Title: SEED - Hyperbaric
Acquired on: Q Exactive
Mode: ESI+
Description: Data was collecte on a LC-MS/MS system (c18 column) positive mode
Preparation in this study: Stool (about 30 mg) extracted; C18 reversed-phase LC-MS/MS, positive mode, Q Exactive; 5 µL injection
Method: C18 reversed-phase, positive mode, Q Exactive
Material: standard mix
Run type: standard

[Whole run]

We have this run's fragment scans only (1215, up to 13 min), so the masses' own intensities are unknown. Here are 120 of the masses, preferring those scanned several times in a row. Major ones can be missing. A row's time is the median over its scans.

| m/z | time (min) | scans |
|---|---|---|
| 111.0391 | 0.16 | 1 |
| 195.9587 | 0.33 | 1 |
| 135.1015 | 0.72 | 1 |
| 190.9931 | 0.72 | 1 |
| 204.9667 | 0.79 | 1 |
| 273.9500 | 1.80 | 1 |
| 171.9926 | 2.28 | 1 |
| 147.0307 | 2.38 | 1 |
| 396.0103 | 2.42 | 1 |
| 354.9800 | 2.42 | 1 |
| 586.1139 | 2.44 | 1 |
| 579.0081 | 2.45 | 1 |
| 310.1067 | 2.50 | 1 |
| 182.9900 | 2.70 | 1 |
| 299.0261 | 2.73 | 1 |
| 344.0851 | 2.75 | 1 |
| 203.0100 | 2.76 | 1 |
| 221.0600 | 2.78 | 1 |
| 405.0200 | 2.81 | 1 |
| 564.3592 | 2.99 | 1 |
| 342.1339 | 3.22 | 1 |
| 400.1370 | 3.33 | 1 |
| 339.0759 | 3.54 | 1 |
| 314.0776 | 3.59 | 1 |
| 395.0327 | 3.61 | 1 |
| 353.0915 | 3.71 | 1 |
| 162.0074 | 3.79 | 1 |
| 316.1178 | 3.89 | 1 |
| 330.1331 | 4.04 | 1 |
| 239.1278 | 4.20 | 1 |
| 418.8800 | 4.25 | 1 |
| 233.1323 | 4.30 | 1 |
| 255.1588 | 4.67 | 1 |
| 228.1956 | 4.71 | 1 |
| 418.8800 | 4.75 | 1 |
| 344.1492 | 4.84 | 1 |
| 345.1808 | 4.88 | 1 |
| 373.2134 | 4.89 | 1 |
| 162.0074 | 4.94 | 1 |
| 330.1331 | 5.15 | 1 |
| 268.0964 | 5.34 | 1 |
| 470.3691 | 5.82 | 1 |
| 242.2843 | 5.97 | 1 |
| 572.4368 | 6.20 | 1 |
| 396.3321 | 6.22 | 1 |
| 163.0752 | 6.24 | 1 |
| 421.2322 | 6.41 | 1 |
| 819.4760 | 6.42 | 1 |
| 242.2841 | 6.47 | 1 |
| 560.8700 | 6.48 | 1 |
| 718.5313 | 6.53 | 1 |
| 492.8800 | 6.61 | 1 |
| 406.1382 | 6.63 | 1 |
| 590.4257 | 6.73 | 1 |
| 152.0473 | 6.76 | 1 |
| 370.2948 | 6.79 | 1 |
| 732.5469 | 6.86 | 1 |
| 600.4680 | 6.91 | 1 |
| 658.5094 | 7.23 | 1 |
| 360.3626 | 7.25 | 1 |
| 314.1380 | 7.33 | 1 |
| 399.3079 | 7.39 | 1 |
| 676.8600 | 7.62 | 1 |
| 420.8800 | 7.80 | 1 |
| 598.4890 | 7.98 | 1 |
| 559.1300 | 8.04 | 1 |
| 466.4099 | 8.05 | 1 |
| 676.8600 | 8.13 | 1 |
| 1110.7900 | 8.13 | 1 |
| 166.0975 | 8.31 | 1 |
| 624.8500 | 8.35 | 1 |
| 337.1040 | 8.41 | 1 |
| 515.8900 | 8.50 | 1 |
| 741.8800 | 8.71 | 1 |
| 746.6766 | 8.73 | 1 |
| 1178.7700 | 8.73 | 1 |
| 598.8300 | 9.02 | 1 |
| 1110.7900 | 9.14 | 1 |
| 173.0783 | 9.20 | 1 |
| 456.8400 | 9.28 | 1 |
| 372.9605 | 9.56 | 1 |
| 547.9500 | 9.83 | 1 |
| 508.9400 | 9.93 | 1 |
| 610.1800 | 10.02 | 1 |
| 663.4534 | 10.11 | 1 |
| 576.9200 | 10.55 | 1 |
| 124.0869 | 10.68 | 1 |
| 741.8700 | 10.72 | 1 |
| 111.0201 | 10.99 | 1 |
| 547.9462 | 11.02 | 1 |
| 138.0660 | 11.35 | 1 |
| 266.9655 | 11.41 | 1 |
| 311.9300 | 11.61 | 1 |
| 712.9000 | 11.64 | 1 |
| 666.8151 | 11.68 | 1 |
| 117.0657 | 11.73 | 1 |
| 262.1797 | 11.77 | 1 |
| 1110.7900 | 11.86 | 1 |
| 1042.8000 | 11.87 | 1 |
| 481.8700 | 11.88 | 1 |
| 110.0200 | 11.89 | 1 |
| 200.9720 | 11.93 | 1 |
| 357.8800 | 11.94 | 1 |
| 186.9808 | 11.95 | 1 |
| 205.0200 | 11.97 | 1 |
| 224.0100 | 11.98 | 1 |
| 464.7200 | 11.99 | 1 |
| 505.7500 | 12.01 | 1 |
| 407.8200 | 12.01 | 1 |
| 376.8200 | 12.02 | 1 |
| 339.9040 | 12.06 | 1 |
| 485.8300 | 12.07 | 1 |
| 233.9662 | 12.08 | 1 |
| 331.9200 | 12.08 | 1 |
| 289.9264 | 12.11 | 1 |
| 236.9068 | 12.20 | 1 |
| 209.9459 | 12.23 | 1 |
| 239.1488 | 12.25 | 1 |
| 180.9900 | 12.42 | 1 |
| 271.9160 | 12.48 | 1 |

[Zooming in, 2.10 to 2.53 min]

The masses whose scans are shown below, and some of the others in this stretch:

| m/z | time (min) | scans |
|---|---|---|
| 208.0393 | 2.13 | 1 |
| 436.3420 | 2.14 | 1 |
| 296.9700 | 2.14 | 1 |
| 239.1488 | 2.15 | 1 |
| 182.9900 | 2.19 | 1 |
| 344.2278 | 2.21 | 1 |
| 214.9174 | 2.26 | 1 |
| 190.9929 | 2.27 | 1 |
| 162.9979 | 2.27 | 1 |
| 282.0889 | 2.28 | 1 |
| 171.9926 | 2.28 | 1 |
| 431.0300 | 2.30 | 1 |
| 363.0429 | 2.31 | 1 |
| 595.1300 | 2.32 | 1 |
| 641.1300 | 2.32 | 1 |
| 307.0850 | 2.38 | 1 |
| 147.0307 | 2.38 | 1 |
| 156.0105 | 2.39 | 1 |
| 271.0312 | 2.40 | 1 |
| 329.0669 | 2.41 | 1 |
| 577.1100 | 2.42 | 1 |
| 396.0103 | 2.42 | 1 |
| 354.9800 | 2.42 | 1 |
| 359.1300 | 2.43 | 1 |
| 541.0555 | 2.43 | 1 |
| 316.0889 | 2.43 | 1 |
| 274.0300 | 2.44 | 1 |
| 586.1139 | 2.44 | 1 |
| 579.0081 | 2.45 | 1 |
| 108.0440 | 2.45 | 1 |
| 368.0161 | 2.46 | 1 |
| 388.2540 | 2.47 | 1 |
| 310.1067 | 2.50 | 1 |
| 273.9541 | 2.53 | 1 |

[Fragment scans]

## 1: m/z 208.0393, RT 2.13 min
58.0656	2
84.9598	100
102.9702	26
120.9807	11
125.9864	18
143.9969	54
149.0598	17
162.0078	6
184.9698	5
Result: Probably not a sample metabolite as such: calcium adduct ion, CaC7H10N3O2+.

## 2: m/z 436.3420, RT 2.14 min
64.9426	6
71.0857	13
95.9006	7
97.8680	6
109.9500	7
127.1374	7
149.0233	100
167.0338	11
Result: Likely formula C26H42O4 ([M+NH4]+, ion C26H46NO4+). Likely class: Benzene and substituted derivatives.
Chance of each structure for C26H42O4 [M+NH4]+: Dinonyl phthalate, CCCCCCCCCOC(=O)c1ccccc1C(=O)OCCCCCCCCC: 0.11 | Octyl decyl phthalate, CCCCCCCCCCOC(=O)c1ccccc1C(=O)OCCCCCCCC: 0.05 | 1-O-heptyl 2-O-undecyl benzene-1,2-dicarboxylate, CCCCCCCCCCCOC(=O)c1ccccc1C(=O)OCCCCCCC: 0.04 | bis(2-ethylheptyl) benzene-1,2-dicarboxylate, CCCCCC(CC)COC(=O)c1ccccc1C(=O)OCC(CC)CCCCC: 0.03 | not listed: 0.77
Fragment ions: 71.0857 C5H11+ | 149.0233 C8H5O3+ | 167.0338 C8H7O4+

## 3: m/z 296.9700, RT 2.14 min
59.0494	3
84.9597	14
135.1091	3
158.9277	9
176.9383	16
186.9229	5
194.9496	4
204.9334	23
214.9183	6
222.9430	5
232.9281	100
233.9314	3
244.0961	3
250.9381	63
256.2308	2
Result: Reads as inorganic or metal-containing ion.

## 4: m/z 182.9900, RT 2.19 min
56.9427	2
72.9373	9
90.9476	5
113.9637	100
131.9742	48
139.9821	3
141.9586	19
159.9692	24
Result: Reads as inorganic or metal-containing ion.

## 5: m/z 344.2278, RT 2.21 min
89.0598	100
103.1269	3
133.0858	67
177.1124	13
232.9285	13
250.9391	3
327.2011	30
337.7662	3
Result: [M+NH4]+ of C14H30O8: heptaethylene glycol, OCCOCCOCCOCCOCCOCCOCCO, or an isomer much like it. Likely class: Organooxygen compounds.
Chance of each structure for C14H30O8 [M+NH4]+: heptaethylene glycol, OCCOCCOCCOCCOCCOCCOCCO: 0.47 | not listed: 0.53
Fragment ions: 89.0598 C4H9O2+ | 133.0858 C6H13O3+ | 177.1124 C8H17O4+ | 327.2011 C14H31O8+

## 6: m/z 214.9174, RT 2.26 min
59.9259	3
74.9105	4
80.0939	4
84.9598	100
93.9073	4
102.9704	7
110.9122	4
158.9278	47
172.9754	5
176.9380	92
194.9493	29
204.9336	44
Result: Reads as inorganic or metal-containing ion.

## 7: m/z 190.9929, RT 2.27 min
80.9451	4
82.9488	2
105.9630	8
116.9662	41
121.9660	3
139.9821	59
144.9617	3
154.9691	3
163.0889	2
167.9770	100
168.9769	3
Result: Reads as inorganic or metal-containing ion.

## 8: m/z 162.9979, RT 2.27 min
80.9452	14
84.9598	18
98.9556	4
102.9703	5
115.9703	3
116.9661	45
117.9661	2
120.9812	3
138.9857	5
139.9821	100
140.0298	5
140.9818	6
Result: Reads as inorganic or metal-containing ion.

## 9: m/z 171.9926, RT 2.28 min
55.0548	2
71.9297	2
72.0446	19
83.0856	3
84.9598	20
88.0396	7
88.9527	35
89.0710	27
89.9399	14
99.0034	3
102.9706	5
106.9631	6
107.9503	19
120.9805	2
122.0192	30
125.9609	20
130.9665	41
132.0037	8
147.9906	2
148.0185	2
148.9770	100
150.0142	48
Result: No confident match or formula.

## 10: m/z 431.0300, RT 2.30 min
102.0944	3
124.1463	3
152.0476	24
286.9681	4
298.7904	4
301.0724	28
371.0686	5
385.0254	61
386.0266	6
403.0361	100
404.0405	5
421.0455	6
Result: Precursor loses CO to 403.0361, CH2O2 to 385.0254. Ranked ion formulas (unconfirmed): C16H16ClN2O8S+, score 0.22.

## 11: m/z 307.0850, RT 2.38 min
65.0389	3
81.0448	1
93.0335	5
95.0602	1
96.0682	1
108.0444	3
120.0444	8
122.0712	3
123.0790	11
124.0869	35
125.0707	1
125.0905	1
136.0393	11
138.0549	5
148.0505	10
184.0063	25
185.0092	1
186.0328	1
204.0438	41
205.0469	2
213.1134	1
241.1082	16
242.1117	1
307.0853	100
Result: Composition C13H15N4O3S+; not identified further. Likely class: Benzene and substituted derivatives.
Fragment ions: 65.0389 C5H5+ | 93.0335 C6H5O+ | 108.0444 C6H6NO+ | 120.0444 C7H6NO+ | 122.0712 C6H8N3+ | 123.0790 C6H9N3+• | 124.0869 C6H10N3+ | 136.0393 C7H6NO2+ | 138.0549 C7H8NO2+ | 148.0505 C7H6N3O+ | 184.0063 C7H6NO3S+ | 204.0438 C6H10N3O3S+ | 241.1082 C13H13N4O+ | 307.0853 C13H15N4O3S+ (precursor)

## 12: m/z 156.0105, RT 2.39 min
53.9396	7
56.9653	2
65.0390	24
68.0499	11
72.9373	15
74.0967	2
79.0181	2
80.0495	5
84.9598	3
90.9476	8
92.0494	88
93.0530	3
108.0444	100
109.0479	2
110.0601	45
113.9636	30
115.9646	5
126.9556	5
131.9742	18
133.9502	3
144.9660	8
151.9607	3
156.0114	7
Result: Likely formula C6H5NO2S ([M+H]+, ion C6H6NO2S+).
Fragment ions: 65.0390 C5H5+ | 68.0499 C4H6N+ | 80.0495 C5H6N+ | 92.0494 C6H6N+ | 108.0444 C6H6NO+ | 113.9636 C3NO2S+ | 156.0114 C6H6NO2S+ (precursor)

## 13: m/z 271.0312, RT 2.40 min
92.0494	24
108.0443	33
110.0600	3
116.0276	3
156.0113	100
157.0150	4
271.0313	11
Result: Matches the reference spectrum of sulfamethizole. Formula C9H10N4O2S2, ion [M+H]+, structure n1nc(NS(=O)(=O)c2ccc(N)cc2)sc1C. Compound class: Benzenoids > Benzene and substituted derivatives.
Fragment ions: 92.0494 C6H6N+ from *c1ccc(N)cc1 | 108.0443 C6H6NO+ | 110.0600 C6H8NO+ | 116.0276 C3H6N3S+ | 156.0113 C6H6NO2S+ from *S(=O)(=O)c1ccc(N)cc1 | 271.0313 C9H11N4O2S2+ (precursor)

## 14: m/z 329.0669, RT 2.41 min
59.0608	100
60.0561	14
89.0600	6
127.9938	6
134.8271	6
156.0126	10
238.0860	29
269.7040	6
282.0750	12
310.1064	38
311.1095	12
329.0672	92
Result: Tentatively Cc1cc(C)nc(NS(=O)(=O)c2ccc(NC=O)cc2)n1 (C13H14N4O3S, [M+Na]+). Likely class: Benzene and substituted derivatives. This ion alone may not settle the call.
Fragment ions: 59.0608 C2H7N2+ | 238.0860 C13H10N4O+• | 329.0672 C13H14N4NaO3S+ (precursor)

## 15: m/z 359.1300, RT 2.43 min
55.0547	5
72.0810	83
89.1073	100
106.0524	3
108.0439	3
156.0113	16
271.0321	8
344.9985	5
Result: Not annotated.

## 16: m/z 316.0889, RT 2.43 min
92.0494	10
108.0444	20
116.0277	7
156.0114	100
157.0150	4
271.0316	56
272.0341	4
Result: Precursor loses C2H7N to 271.0316.

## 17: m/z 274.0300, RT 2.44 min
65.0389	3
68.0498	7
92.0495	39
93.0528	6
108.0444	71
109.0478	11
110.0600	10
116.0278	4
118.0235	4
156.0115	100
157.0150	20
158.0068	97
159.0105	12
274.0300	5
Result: Ranked ion formulas (unconfirmed): C11H13ClNO3S+, score 0.11.

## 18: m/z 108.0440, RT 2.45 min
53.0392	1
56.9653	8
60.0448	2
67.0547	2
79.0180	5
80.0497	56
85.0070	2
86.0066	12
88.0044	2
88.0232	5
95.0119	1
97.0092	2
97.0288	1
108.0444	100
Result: Likely formula C6H5NO ([M+H]+, ion C6H6NO+).
Fragment ions: 79.0180 C5H3O+ | 80.0497 C5H6N+ | 108.0444 C6H6NO+ (precursor)

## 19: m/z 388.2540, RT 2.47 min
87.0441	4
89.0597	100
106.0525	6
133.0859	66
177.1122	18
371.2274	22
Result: Tentatively Octaethylene glycol, OCCOCCOCCOCCOCCOCCOCCOCCO (C16H34O9, [M+NH4]+). Likely class: Organooxygen compounds.
Chance of each structure for C16H34O9 [M+NH4]+: Octaethylene glycol, OCCOCCOCCOCCOCCOCCOCCOCCO: 0.52 | not listed: 0.48
Fragment ions: 89.0597 C4H9O2+ | 133.0859 C6H13O3+ | 177.1122 C8H17O4+ | 371.2274 C16H35O9+

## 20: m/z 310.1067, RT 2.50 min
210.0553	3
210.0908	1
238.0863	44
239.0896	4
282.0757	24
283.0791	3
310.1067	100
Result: Ion formula probably C18H16NO4+.
Fragment ions: 210.0553 C13H8NO2+ | 238.0863 C15H12NO2+ | 282.0757 C16H12NO4+ | 310.1067 C18H16NO4+ (precursor)

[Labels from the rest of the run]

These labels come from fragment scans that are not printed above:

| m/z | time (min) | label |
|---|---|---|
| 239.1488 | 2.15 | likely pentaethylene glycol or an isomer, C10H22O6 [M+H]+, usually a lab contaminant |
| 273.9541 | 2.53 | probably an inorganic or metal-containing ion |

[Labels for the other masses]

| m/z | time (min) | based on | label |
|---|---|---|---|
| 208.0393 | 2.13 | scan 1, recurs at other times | probably a calcium adduct ion (perhaps background, or a peak's tail) |
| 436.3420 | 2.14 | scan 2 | probably C26H42O4 [M+NH4]+ |
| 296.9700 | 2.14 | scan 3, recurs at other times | probably an inorganic or metal-containing ion (perhaps background, or a peak's tail) |
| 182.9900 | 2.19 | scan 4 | probably an inorganic or metal-containing ion |
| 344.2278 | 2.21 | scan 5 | heptaethylene glycol or an isomer, C14H30O8 [M+NH4]+, usually a lab contaminant |
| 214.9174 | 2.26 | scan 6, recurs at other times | probably an inorganic or metal-containing ion (perhaps background, or a peak's tail) |
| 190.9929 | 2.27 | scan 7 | probably an inorganic or metal-containing ion |
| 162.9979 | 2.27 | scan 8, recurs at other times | probably an inorganic or metal-containing ion (perhaps background, or a peak's tail) |
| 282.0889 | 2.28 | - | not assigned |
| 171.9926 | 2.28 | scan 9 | not assigned |
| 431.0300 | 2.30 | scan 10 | not assigned |
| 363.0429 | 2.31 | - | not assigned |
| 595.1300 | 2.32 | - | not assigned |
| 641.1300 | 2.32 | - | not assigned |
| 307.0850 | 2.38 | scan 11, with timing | probably [M+H]+ of the molecule that gives 329.0669 (tentatively Cc1cc(C)nc(NS(=O)(=O)c2ccc(NC=O)cc2)n1) |
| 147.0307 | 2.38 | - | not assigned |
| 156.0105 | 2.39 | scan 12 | probably C6H5NO2S [M+H]+ |
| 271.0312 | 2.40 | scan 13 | putatively sulfamethizole, C9H10N4O2S2 [M+H]+, often an added standard |
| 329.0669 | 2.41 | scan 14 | tentatively Cc1cc(C)nc(NS(=O)(=O)c2ccc(NC=O)cc2)n1, C13H14N4O3S [M+Na]+ |
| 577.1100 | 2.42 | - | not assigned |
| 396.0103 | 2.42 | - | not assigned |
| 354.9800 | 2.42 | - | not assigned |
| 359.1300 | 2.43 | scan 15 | not assigned |
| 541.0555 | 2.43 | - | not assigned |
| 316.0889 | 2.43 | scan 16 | not assigned |
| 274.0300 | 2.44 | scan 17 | not assigned |
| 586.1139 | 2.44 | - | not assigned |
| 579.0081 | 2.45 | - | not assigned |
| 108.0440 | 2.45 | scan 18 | probably C6H5NO [M+H]+ |
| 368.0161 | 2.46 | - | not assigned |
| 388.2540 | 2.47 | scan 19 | tentatively Octaethylene glycol, C16H34O9 [M+NH4]+, usually a lab contaminant |
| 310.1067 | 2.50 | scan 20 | tentatively C18H16NO4+ |

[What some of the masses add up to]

- At 2.41 min, 2 masses probably come from one molecule, tentatively Cc1cc(C)nc(NS(=O)(=O)c2ccc(NC=O)cc2)n1 (C13H14N4O3S): 329.0669 [M+Na]+ and 307.0850 [M+H]+.